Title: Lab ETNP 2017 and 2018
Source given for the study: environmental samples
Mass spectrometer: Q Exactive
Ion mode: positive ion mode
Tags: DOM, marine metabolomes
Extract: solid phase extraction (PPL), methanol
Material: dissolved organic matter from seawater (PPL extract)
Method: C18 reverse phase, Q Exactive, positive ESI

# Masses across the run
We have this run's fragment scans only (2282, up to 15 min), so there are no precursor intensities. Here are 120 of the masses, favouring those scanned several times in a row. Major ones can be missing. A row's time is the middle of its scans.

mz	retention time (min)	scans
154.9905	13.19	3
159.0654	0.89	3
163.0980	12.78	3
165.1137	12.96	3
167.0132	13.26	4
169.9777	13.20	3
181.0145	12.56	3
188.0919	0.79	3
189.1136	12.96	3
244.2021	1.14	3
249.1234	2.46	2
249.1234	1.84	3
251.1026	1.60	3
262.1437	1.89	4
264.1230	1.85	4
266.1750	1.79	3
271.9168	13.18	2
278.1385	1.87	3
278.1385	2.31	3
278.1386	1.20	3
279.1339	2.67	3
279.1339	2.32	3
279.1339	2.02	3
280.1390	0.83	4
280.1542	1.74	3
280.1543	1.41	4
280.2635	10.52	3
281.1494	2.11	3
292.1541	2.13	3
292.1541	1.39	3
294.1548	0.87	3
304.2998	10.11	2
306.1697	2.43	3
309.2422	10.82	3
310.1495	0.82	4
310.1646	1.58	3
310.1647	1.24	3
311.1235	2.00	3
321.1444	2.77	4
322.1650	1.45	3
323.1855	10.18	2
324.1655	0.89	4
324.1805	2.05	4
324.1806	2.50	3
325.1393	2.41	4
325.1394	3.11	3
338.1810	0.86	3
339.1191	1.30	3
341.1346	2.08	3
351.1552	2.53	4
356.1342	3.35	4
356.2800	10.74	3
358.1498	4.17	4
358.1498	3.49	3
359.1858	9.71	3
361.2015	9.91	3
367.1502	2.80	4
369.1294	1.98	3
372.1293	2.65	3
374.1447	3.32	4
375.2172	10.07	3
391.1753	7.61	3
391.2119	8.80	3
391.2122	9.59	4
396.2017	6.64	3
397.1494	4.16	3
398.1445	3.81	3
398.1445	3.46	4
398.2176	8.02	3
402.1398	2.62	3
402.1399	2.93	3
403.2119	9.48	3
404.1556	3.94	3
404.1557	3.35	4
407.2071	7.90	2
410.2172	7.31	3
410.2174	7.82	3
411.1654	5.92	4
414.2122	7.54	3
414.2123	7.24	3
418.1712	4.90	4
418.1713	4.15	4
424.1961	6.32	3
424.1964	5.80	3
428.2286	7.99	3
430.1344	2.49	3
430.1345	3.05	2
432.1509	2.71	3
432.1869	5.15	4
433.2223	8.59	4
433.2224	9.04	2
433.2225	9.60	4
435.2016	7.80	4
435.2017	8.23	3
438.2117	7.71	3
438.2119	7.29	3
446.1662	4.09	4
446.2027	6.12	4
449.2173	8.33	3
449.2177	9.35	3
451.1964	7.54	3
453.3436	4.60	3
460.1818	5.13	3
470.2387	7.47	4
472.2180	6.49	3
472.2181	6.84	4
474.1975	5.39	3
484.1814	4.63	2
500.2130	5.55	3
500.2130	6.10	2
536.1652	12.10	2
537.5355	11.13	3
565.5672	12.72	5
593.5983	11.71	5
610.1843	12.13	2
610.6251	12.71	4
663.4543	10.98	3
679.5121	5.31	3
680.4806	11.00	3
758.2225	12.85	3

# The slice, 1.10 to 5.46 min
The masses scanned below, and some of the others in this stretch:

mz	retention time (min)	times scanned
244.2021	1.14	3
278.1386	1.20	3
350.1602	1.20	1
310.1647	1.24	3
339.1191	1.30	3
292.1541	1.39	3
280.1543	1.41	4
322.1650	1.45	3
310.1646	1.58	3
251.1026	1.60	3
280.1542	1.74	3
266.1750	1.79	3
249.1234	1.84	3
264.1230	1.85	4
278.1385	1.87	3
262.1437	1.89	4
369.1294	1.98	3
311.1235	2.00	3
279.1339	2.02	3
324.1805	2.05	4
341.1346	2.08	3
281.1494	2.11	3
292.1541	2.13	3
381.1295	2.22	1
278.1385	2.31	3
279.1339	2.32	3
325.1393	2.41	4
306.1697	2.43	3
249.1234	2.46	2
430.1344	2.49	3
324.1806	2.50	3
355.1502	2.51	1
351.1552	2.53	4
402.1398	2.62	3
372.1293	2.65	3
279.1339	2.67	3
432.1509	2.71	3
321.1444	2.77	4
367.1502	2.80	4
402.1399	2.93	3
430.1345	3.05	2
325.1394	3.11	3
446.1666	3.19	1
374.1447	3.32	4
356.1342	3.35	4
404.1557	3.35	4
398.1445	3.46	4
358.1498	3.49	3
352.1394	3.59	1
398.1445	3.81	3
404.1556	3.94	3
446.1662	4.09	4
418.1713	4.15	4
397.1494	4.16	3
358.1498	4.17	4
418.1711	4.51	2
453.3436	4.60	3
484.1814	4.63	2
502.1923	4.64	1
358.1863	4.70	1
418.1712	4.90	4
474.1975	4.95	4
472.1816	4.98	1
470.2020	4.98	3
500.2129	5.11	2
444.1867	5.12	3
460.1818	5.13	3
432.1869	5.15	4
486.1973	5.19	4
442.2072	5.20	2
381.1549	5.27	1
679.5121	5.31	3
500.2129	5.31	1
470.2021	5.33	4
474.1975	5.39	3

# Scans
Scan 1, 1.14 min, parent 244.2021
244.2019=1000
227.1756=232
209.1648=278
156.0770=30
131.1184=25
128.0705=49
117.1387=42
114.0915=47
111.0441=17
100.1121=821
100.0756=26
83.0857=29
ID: [M+H]+ of C12H25N3O2; best candidate, uncertain: N'-(6-aminohexyl)hexanediamide, NCCCCCCNC(=O)CCCCC(N)=O. (p = 0.52).
Structure candidates for C12H25N3O2 [M+H]+, most likely first: N'-(6-aminohexyl)hexanediamide, NCCCCCCNC(=O)CCCCC(N)=O, p=0.52; something else, p=0.48
Fragment ions: m/z 244.2019 C12H26N3O2+ precursor; m/z 227.1756 C12H23N2O2+ (NH3 lost); m/z 209.1648 C12H21N2O+ (H2O + NH3 lost); m/z 128.0705 C6H10NO2+ (C6H16N2 lost); m/z 117.1387 C6H17N2+ (C6H9NO2 lost); m/z 114.0915 C6H12NO+ (C6H14N2O lost); m/z 100.1121 C6H14N+ (C6H12N2O2 lost)

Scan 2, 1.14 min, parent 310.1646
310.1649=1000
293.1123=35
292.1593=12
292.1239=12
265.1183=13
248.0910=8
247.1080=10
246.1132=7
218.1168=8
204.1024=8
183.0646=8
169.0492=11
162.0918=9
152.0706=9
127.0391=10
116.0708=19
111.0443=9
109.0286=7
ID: Tentative composition C16H24NO5+. This ion alone may not settle the call. (p = 0.87).
Fragment ions: m/z 310.1649 C16H24NO5+ precursor; m/z 248.0910 C13H14NO4+; m/z 246.1132 C14H16NO3+; m/z 218.1168 C13H16NO2+ (C3H8O3 lost); m/z 204.1024 C12H14NO2+ (C4H10O3 lost); m/z 183.0646 C9H11O4+ (C7H13NO lost); m/z 169.0492 C8H9O4+ (C8H15NO lost); m/z 162.0918 C10H12NO+ (C6H12O4 lost); m/z 152.0706 C8H10NO2+ (C8H14O3 lost); m/z 127.0391 C6H7O3+ (C10H17NO2 lost); m/z 116.0708 C5H10NO2+ (C11H14O3 lost); m/z 111.0443 C6H7O2+ (C10H17NO3 lost); m/z 109.0286 C6H5O2+

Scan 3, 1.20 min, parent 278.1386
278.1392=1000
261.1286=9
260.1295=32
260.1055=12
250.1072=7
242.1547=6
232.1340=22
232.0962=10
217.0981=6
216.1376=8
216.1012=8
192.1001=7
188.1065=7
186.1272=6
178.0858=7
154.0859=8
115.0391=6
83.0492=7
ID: The ion is C15H20NO4+. (p = 0.99).
Fragment ions: m/z 278.1392 C15H20NO4+ precursor; m/z 260.1055 C15H16O4+•; m/z 250.1072 C13H16NO4+ (C2H4 lost); m/z 232.1340 C14H18NO2+ (CH2O2 lost); m/z 232.0962 C13H14NO3+ (C2H6O lost); m/z 216.1376 C14H18NO+ (CH2O3 lost); m/z 216.1012 C13H14NO2+ (C2H6O2 lost); m/z 188.1065 C12H14NO+ (C3H6O3 lost); m/z 186.1272 C13H16N+ (C2H4O4 lost); m/z 178.0858 C10H12NO2+ (C5H8O2 lost); m/z 154.0859 C8H12NO2+ (C7H8O2 lost); m/z 115.0391 C5H7O3+ (C10H13NO lost); m/z 83.0492 C5H7O+ (C10H13NO3 lost)

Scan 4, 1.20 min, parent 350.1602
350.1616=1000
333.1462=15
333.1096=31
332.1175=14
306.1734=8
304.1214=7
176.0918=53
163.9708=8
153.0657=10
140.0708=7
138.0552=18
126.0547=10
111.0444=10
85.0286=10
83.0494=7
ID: Tentative composition C18H24NO6+. This ion alone may not settle the call. (p = 0.66).
Fragment ions: m/z 350.1616 C18H24NO6+ precursor; m/z 176.0918 C7H14NO4+ (C11H10O2 lost); m/z 140.0708 C7H10NO2+; m/z 138.0552 C7H8NO2+; m/z 126.0547 C6H8NO2+; m/z 111.0444 C6H7O2+; m/z 85.0286 C4H5O2+; m/z 83.0494 C5H7O+

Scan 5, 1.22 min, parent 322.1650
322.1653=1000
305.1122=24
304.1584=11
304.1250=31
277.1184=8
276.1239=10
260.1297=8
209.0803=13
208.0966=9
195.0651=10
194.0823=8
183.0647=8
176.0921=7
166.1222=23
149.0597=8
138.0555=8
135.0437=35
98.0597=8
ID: Ion C17H24NO5+, likely [M+H]+ of C17H23NO5; structure open. (p = 0.80).
Fragment ions: m/z 322.1653 C17H24NO5+ precursor; m/z 276.1239 C15H18NO4+ (C2H6O lost); m/z 209.0803 C11H13O4+ (C6H11NO lost); m/z 208.0966 C11H14NO3+ (C6H10O2 lost); m/z 195.0651 C10H11O4+ (C7H13NO lost); m/z 183.0647 C9H11O4+ (C8H13NO lost); m/z 176.0921 C7H14NO4+ (C10H10O lost); m/z 166.1222 C10H16NO+ (C7H8O4 lost); m/z 149.0597 C9H9O2+ (C8H15NO3 lost); m/z 138.0555 C7H8NO2+ (C10H16O3 lost); m/z 135.0437 C8H7O2+ (C9H17NO3 lost); m/z 98.0597 C5H8NO+

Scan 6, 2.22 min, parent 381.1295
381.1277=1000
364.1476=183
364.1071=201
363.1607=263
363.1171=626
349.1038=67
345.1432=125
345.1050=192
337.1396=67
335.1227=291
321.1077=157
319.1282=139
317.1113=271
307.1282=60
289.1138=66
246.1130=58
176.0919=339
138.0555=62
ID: Tentative composition C17H21N2O8+. (p = 0.52).
Fragment ions: m/z 381.1277 C17H21N2O8+ precursor; m/z 363.1171 C17H19N2O7+ (H2O lost); m/z 349.1038 C16H17N2O7+ (CH4O lost); m/z 337.1396 C16H21N2O6+ (CO2 lost); m/z 335.1227 C16H19N2O6+ (CH2O2 lost); m/z 321.1077 C15H17N2O6+ (C2H4O2 lost); m/z 319.1282 C16H19N2O5+ (CH2O3 lost); m/z 317.1113 C13H19NO8+•; m/z 307.1282 C15H19N2O5+ (C2H2O3 lost); m/z 246.1130 C14H16NO3+ (C3H5NO5 lost); m/z 176.0919 C7H14NO4+; m/z 138.0555 C7H8NO2+

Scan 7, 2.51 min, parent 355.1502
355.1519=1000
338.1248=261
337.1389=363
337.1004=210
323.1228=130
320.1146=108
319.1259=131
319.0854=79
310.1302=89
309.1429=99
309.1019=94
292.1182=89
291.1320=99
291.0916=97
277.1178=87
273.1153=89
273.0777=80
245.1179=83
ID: The ion is C16H23N2O7+. This ion alone may not settle the call. (p = 0.96).
Fragment ions: m/z 355.1519 C16H23N2O7+ precursor; m/z 338.1248 C16H20NO7+ (NH3 lost); m/z 337.1389 C16H21N2O6+ (H2O lost); m/z 323.1228 C15H19N2O6+ (CH4O lost); m/z 292.1182 C15H18NO5+ (CH5NO2 lost); m/z 277.1178 C14H17N2O4+ (C2H6O3 lost); m/z 245.1179 C15H17O3+ (CH6N2O4 lost)

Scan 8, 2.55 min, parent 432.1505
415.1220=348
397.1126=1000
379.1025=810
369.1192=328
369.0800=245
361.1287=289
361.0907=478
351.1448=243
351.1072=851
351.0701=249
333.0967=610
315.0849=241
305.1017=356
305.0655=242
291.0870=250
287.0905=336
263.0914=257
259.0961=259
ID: Ion C18H26NO11+, likely [M+NH4]+ of C18H22O11; structure open. (p = 0.88).
Fragment ions: m/z 415.1220 C18H23O11+ (NH3 lost); m/z 397.1126 C18H21O10+ (H2O + NH3 lost); m/z 379.1025 C18H19O9+ (2 H2O + NH3 lost); m/z 369.1192 C17H21O9+ (CH5NO2 lost); m/z 361.0907 C18H17O8+; m/z 351.1072 C17H19O8+; m/z 351.0701 C16H15O9+; m/z 333.0967 C17H17O7+; m/z 315.0849 C17H15O6+; m/z 305.1017 C16H17O6+; m/z 305.0655 C15H13O7+; m/z 291.0870 C15H15O6+; m/z 287.0905 C16H15O5+; m/z 263.0914 C14H15O5+ (C4H11NO6 lost); m/z 259.0961 C15H15O4+

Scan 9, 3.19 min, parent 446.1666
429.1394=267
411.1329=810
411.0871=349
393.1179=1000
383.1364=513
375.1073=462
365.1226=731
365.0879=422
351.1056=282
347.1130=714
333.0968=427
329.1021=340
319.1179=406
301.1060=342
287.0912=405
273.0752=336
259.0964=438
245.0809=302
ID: Ion C19H28NO11+, likely [M+NH4]+ of C19H24O11; structure open. (p = 0.94).
Fragment ions: m/z 429.1394 C19H25O11+ (NH3 lost); m/z 393.1179 C19H21O9+ (2 H2O + NH3 lost); m/z 375.1073 C19H19O8+; m/z 365.1226 C18H21O8+; m/z 365.0879 C17H17O9+; m/z 347.1130 C18H19O7+; m/z 333.0968 C17H17O7+; m/z 329.1021 C18H17O6+; m/z 319.1179 C17H19O6+; m/z 301.1060 C17H17O5+; m/z 287.0912 C16H15O5+; m/z 245.0809 C14H13O4+

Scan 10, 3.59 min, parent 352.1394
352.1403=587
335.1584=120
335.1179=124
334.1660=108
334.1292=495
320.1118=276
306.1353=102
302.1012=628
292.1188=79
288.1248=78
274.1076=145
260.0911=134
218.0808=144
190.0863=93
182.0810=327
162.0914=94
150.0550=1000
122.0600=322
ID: The ion is C17H22NO7+. (p = 1.00).
Fragment ions: m/z 352.1403 C17H22NO7+ precursor; m/z 334.1292 C17H20NO6+ (H2O lost); m/z 320.1118 C16H18NO6+ (CH4O lost); m/z 302.1012 C16H16NO5+; m/z 292.1188 C15H18NO5+ (C2H4O2 lost); m/z 274.1076 C15H16NO4+ (C2H6O3 lost); m/z 260.0911 C14H14NO4+ (C3H8O3 lost); m/z 218.0808 C12H12NO3+ (C5H10O4 lost); m/z 190.0863 C11H12NO2+ (C6H10O5 lost); m/z 182.0810 C9H12NO3+ (C8H10O4 lost); m/z 162.0914 C10H12NO+ (C7H10O6 lost); m/z 150.0550 C8H8NO2+; m/z 122.0600 C7H8NO+

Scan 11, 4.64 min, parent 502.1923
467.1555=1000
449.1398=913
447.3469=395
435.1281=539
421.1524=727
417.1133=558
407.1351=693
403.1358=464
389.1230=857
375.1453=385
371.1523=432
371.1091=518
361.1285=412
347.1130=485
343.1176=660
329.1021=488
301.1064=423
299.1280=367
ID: Ion C22H32NO12+, likely [M+NH4]+ of C22H28O12; structure open. (p = 0.94).
Structure candidates for C22H28O12 [M+NH4]+, most likely first: COC(=O)C12OCC34C(CC(C(C)=O)C(C)(CC(=O)O)C3C(O)C1O)OC(=O)C(OC(C)=O)C24, p=0.24; something else, p=0.76
Fragment ions: m/z 467.1555 C22H27O11+ (H2O + NH3 lost); m/z 435.1281 C21H23O10+; m/z 407.1351 C20H23O9+; m/z 389.1230 C20H21O8+; m/z 375.1453 C20H23O7+; m/z 361.1285 C19H21O7+; m/z 343.1176 C19H19O6+

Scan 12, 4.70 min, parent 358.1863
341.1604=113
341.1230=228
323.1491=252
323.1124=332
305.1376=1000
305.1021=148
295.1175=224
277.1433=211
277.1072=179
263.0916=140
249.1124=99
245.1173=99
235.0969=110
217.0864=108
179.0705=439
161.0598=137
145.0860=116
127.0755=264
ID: Ion C17H28NO7+, likely [M+NH4]+ of C17H24O7; structure open. (p = 0.90).
Fragment ions: m/z 341.1604 C17H25O7+ (NH3 lost); m/z 323.1491 C17H23O6+ (H2O + NH3 lost); m/z 305.1376 C17H21O5+ (2 H2O + NH3 lost); m/z 295.1175 C15H19O6+; m/z 277.1433 C16H21O4+; m/z 277.1072 C15H17O5+; m/z 263.0916 C14H15O5+; m/z 249.1124 C14H17O4+; m/z 245.1173 C15H17O3+; m/z 179.0705 C10H11O3+ (C7H17NO4 lost); m/z 161.0598 C10H9O2+; m/z 145.0860 C7H13O3+; m/z 127.0755 C7H11O2+

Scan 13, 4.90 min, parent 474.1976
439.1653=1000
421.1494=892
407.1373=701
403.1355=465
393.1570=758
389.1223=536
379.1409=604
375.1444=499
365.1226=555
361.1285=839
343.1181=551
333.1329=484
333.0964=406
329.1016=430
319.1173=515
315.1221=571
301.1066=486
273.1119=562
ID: The ion is C21H32NO11+. (p = 0.95).
Fragment ions: m/z 421.1494 C21H25O9+ (2 H2O + NH3 lost); m/z 389.1223 C20H21O8+; m/z 375.1444 C20H23O7+; m/z 365.1226 C18H21O8+; m/z 361.1285 C19H21O7+; m/z 343.1181 C19H19O6+; m/z 333.1329 C18H21O6+; m/z 329.1016 C18H17O6+; m/z 315.1221 C18H19O5+

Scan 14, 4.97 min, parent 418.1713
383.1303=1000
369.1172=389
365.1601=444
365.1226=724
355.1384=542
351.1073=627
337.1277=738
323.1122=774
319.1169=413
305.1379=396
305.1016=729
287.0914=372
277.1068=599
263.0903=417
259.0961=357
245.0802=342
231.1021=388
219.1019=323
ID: Ion C18H28NO10+, likely [M+NH4]+ of C18H24O10; structure open. (p = 0.94).
Fragment ions: m/z 369.1172 C17H21O9+; m/z 365.1226 C18H21O8+ (2 H2O + NH3 lost); m/z 355.1384 C17H23O8+ (CH5NO2 lost); m/z 351.1073 C17H19O8+; m/z 337.1277 C17H21O7+; m/z 323.1122 C16H19O7+; m/z 319.1169 C17H19O6+; m/z 305.1379 C17H21O5+; m/z 305.1016 C16H17O6+; m/z 287.0914 C16H15O5+; m/z 277.1068 C15H17O5+; m/z 259.0961 C15H15O4+; m/z 219.1019 C13H15O3+ (C5H13NO7 lost)

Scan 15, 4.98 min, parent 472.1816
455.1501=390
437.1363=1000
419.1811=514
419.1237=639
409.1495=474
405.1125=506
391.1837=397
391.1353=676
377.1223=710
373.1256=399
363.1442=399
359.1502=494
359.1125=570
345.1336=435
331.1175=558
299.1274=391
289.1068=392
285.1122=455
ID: Ion C21H30NO11+, likely [M+NH4]+ of C21H26O11; structure open. (p = 0.97).
Fragment ions: m/z 409.1495 C20H25O9+ (CH5NO2 lost); m/z 377.1223 C19H21O8+; m/z 363.1442 C19H23O7+ (C2H7NO4 lost); m/z 359.1502 C20H23O6+; m/z 359.1125 C19H19O7+; m/z 345.1336 C19H21O6+; m/z 331.1175 C18H19O6+; m/z 299.1274 C18H19O4+; m/z 289.1068 C16H17O5+ (C5H13NO6 lost)

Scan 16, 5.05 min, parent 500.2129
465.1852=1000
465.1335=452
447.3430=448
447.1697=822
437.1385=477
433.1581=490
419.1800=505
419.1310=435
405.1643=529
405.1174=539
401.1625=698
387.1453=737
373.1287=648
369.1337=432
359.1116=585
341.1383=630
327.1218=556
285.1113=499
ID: Tentative composition C23H34NO11+. (p = 0.69).
Fragment ions: m/z 433.1581 C18H27NO11+•; m/z 419.1800 C18H29NO10+•; m/z 405.1643 C17H27NO10+•; m/z 405.1174 C20H21O9+; m/z 387.1453 C21H23O7+; m/z 373.1287 C20H21O7+; m/z 369.1337 C21H21O6+; m/z 341.1383 C20H21O5+

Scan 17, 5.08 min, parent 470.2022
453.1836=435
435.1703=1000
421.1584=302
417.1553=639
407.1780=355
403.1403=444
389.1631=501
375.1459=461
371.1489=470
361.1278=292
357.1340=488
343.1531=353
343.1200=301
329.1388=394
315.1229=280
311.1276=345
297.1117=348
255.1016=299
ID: The ion is C22H32NO10+. (p = 0.97).
Fragment ions: m/z 417.1553 C22H25O8+ (2 H2O + NH3 lost); m/z 407.1780 C17H29NO10+•; m/z 403.1403 C21H23O8+; m/z 371.1489 C21H23O6+; m/z 361.1278 C19H21O7+; m/z 357.1340 C20H21O6+; m/z 343.1531 C20H23O5+; m/z 329.1388 C19H21O5+; m/z 311.1276 C19H19O4+; m/z 255.1016 C16H15O3+

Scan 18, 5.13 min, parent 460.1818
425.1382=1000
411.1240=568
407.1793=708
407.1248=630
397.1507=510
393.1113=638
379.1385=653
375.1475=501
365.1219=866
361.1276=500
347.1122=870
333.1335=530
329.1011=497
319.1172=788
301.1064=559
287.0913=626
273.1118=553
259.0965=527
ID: The ion is C20H30NO11+. (p = 0.99).
Fragment ions: m/z 407.1793 C17H29NO10+•; m/z 397.1507 C19H25O9+ (CH5NO2 lost); m/z 379.1385 C19H23O8+; m/z 365.1219 C18H21O8+; m/z 361.1276 C19H21O7+; m/z 347.1122 C18H19O7+; m/z 333.1335 C18H21O6+; m/z 329.1011 C18H17O6+; m/z 319.1172 C17H19O6+; m/z 301.1064 C17H17O5+

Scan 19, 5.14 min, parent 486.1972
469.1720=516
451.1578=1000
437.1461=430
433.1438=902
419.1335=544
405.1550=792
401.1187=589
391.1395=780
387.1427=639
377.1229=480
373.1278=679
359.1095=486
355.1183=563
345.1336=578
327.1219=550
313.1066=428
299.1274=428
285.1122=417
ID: The ion is C22H32NO11+. (p = 1.00).
Fragment ions: m/z 469.1720 C22H29O11+ (NH3 lost); m/z 437.1461 C21H25O10+; m/z 419.1335 C21H23O9+; m/z 405.1550 C21H25O8+; m/z 391.1395 C20H23O8+; m/z 387.1427 C21H23O7+; m/z 377.1229 C19H21O8+; m/z 373.1278 C20H21O7+; m/z 355.1183 C20H19O6+; m/z 345.1336 C19H21O6+; m/z 327.1219 C19H19O5+

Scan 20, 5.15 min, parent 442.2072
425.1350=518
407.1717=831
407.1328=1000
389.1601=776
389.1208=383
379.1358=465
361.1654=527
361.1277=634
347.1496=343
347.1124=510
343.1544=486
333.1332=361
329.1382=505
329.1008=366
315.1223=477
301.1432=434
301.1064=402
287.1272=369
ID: The ion is C21H32NO9+. (p = 0.99).
Fragment ions: m/z 407.1717 C21H27O8+ (H2O + NH3 lost); m/z 389.1601 C21H25O7+ (2 H2O + NH3 lost); m/z 361.1654 C20H25O6+; m/z 361.1277 C19H21O7+; m/z 347.1496 C19H23O6+; m/z 347.1124 C18H19O7+; m/z 343.1544 C20H23O5+; m/z 333.1332 C18H21O6+; m/z 329.1382 C19H21O5+; m/z 329.1008 C18H17O6+; m/z 315.1223 C18H19O5+; m/z 301.1432 C18H21O4+

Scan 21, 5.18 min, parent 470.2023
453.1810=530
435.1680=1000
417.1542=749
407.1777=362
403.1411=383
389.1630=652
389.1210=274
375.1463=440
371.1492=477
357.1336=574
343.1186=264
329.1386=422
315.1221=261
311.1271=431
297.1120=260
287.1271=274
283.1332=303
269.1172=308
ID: The ion is C22H32NO10+.

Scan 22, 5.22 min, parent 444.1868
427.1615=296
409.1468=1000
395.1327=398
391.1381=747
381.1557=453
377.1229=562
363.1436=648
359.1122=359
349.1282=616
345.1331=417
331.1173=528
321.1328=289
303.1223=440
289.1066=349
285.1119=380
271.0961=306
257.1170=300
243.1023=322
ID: Ion C20H30NO10+, likely [M+NH4]+ of C20H26O10; structure open. (p = 0.98).
Fragment ions: m/z 427.1615 C20H27O10+ (NH3 lost); m/z 395.1327 C19H23O9+; m/z 391.1381 C20H23O8+ (2 H2O + NH3 lost); m/z 381.1557 C19H25O8+ (CH5NO2 lost); m/z 377.1229 C19H21O8+; m/z 363.1436 C19H23O7+; m/z 359.1122 C19H19O7+; m/z 349.1282 C18H21O7+; m/z 345.1331 C19H21O6+; m/z 331.1173 C18H19O6+; m/z 321.1328 C17H21O6+ (C3H9NO4 lost); m/z 303.1223 C17H19O5+; m/z 285.1119 C17H17O4+; m/z 243.1023 C15H15O3+

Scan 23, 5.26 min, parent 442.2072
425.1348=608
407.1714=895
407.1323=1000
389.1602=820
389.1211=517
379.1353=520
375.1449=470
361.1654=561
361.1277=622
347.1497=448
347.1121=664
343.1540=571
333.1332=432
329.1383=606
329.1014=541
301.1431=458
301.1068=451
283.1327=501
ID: The ion is C21H32NO9+. (p = 0.99).
Fragment ions: m/z 407.1714 C21H27O8+ (H2O + NH3 lost); m/z 389.1602 C21H25O7+ (2 H2O + NH3 lost); m/z 375.1449 C20H23O7+; m/z 361.1654 C20H25O6+; m/z 361.1277 C19H21O7+; m/z 347.1497 C19H23O6+; m/z 347.1121 C18H19O7+; m/z 343.1540 C20H23O5+; m/z 333.1332 C18H21O6+; m/z 329.1383 C19H21O5+; m/z 329.1014 C18H17O6+; m/z 301.1431 C18H21O4+; m/z 283.1327 C18H19O3+

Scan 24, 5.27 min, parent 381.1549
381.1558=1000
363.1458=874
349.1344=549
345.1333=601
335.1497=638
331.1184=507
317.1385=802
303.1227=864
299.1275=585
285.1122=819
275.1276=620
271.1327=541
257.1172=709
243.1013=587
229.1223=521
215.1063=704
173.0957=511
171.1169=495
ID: Ion C19H25O8+, likely [M+H]+ of C19H24O8; structure open. (p = 0.91).
Fragment ions: m/z 381.1558 C19H25O8+ precursor; m/z 345.1333 C19H21O6+ (2 H2O lost); m/z 335.1497 C18H23O6+ (CH2O2 lost); m/z 331.1184 C18H19O6+; m/z 317.1385 C18H21O5+ (CH2O2 + H2O lost); m/z 303.1227 C17H19O5+ (C2H6O3 lost); m/z 299.1275 C18H19O4+; m/z 285.1122 C17H17O4+; m/z 275.1276 C16H19O4+ (C3H6O4 lost); m/z 271.1327 C17H19O3+ (C2H6O5 lost); m/z 257.1172 C16H17O3+ (C3H8O5 lost); m/z 243.1013 C15H15O3+ (C4H10O5 lost); m/z 229.1223 C15H17O2+ (C4H8O6 lost); m/z 215.1063 C14H15O2+ (C5H10O6 lost); m/z 173.0957 C12H13O+; m/z 171.1169 C13H15+

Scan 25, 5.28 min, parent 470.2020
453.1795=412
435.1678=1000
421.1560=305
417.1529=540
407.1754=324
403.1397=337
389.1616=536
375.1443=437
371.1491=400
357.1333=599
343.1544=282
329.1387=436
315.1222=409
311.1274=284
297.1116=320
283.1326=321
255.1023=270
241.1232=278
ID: Ion C22H32NO10+, likely [M+NH4]+ of C22H28O10; structure open.

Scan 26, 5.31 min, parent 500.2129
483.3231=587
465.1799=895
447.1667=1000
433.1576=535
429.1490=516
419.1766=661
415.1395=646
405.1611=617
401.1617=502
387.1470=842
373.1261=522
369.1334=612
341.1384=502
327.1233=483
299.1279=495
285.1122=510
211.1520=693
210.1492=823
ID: The ion is C23H34NO11+.

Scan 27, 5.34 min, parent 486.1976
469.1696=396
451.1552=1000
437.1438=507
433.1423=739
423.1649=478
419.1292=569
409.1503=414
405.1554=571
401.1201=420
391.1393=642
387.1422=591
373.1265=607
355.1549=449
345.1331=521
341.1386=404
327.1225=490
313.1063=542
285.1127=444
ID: The ion is C22H32NO11+. A better scan would help confirm this. (p = 0.98).
Fragment ions: m/z 469.1696 C22H29O11+ (NH3 lost); m/z 437.1438 C21H25O10+; m/z 423.1649 C21H27O9+ (CH5NO2 lost); m/z 409.1503 C20H25O9+ (C2H7NO2 lost); m/z 405.1554 C21H25O8+; m/z 391.1393 C20H23O8+; m/z 387.1422 C21H23O7+; m/z 373.1265 C20H21O7+; m/z 355.1549 C21H23O5+; m/z 345.1331 C19H21O6+; m/z 341.1386 C20H21O5+; m/z 327.1225 C19H19O5+

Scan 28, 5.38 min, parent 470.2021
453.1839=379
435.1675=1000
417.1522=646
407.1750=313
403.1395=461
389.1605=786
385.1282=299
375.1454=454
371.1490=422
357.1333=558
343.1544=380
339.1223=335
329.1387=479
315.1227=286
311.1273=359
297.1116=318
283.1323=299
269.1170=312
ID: Ion C22H32NO10+, likely [M+NH4]+ of C22H28O10; structure open. (p = 0.96).
Fragment ions: m/z 403.1395 C21H23O8+; m/z 389.1605 C21H25O7+; m/z 385.1282 C21H21O7+; m/z 375.1454 C20H23O7+; m/z 371.1490 C21H23O6+; m/z 357.1333 C20H21O6+; m/z 343.1544 C20H23O5+; m/z 339.1223 C20H19O5+; m/z 329.1387 C19H21O5+; m/z 311.1273 C19H19O4+

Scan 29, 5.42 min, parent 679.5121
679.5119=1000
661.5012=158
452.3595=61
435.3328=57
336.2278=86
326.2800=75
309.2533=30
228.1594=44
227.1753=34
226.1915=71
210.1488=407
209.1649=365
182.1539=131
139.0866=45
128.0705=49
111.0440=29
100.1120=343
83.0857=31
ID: Tentatively O=C1CCCCC(=O)NCCCCCCNC(=O)CCCCC(=O)NCCCCCCNC(=O)CCCCC(=O)NCCCCCCN1 or a related isomer (C36H66N6O6, [M+H]+). (p = 0.51). Likely class: Lactams.
Structure candidates for C36H66N6O6 [M+H]+, most likely first: O=C1CCCCC(=O)NCCCCCCNC(=O)CCCCC(=O)NCCCCCCNC(=O)CCCCC(=O)NCCCCCCN1, p=0.35; something else, p=0.65
Fragment ions: m/z 679.5119 C36H67N6O6+ precursor; m/z 661.5012 C36H65N6O5+ (H2O lost); m/z 452.3595 C24H46N5O3+; m/z 435.3328 C24H43N4O3+; m/z 336.2278 C18H30N3O3+; m/z 326.2800 C18H36N3O2+; m/z 309.2533 C18H33N2O2+; m/z 228.1594 C12H22NO3+; m/z 227.1753 C12H23N2O2+; m/z 226.1915 C12H24N3O+; m/z 210.1488 C12H20NO2+; m/z 209.1649 C12H21N2O+; m/z 182.1539 C11H20NO+; m/z 139.0866 C7H11N2O+; m/z 128.0705 C6H10NO2+; m/z 111.0440 C6H7O2+; m/z 100.1120 C6H14N+; m/z 83.0857 C6H11+

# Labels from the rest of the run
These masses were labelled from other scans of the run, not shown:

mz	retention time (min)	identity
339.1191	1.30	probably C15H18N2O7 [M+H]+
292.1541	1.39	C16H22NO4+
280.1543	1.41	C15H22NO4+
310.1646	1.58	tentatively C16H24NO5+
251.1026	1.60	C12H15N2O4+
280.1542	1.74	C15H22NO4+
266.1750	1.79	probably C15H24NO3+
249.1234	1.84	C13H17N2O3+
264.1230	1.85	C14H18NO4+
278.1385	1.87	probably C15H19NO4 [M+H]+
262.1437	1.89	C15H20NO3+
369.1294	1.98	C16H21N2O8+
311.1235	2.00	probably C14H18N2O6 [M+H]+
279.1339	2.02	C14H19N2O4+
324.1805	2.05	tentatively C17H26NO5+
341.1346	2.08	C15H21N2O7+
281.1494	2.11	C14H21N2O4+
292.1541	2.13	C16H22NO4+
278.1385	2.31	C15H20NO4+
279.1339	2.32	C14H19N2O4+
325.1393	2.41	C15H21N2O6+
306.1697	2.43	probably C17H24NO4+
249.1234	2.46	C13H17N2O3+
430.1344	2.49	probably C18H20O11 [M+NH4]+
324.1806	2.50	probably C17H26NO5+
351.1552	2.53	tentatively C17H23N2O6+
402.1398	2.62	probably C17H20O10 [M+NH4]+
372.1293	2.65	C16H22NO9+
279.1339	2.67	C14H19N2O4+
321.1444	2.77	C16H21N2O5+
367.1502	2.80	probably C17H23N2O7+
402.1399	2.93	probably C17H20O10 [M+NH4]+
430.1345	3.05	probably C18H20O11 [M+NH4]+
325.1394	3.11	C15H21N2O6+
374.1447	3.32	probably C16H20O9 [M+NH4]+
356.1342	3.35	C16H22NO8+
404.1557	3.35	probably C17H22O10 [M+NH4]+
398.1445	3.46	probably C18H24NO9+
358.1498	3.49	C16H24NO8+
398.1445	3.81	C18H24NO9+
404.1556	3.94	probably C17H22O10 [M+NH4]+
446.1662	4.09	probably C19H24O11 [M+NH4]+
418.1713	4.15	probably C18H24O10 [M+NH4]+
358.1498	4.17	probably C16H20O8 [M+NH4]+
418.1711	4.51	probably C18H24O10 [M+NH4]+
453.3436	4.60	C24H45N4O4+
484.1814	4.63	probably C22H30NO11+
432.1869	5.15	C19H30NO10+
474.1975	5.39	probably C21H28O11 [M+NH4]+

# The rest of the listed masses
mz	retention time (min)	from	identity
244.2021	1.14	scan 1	tentatively N'-(6-aminohexyl)hexanediamide, C12H25N3O2 [M+H]+, usually a lab contaminant
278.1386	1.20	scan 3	C15H20NO4+
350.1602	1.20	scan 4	tentatively C18H24NO6+
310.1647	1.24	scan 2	tentatively C16H24NO5+
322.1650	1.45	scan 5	probably C17H23NO5 [M+H]+
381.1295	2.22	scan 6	tentatively C17H21N2O8+
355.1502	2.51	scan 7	probably C16H23N2O7+
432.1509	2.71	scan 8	probably C18H22O11 [M+NH4]+
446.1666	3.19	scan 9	probably C19H24O11 [M+NH4]+
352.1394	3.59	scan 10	C17H22NO7+
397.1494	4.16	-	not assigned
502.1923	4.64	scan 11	probably C22H28O12 [M+NH4]+
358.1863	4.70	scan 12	probably C17H24O7 [M+NH4]+
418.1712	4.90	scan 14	probably C18H24O10 [M+NH4]+
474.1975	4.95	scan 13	C21H32NO11+
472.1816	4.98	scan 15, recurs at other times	probably C21H26O11 [M+NH4]+ (perhaps background, or a peak's tail)
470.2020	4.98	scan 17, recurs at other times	C22H32NO10+ (perhaps background, or a peak's tail)
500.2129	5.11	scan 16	tentatively C23H34NO11+
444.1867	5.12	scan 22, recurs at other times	probably C20H26O10 [M+NH4]+ (perhaps background, or a peak's tail)
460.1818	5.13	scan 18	C20H30NO11+
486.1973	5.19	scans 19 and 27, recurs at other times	C22H32NO11+ (perhaps background, or a peak's tail)
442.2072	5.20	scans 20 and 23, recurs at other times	C21H32NO9+ (perhaps background, or a peak's tail)
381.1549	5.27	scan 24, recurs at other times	probably C19H24O8 [M+H]+ (perhaps background, or a peak's tail)
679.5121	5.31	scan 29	tentatively O=C1CCCCC(=O)NCCCCCCNC(=O)CCCCC(=O)NCCCCCCNC(=O)CCCCC(=O)NCCCCCCN1 or an isomer, C36H66N6O6 [M+H]+, usually a lab contaminant
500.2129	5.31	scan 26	probably C23H34NO11+
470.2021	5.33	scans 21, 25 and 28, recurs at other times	probably C22H28O10 [M+NH4]+ (perhaps background, or a peak's tail)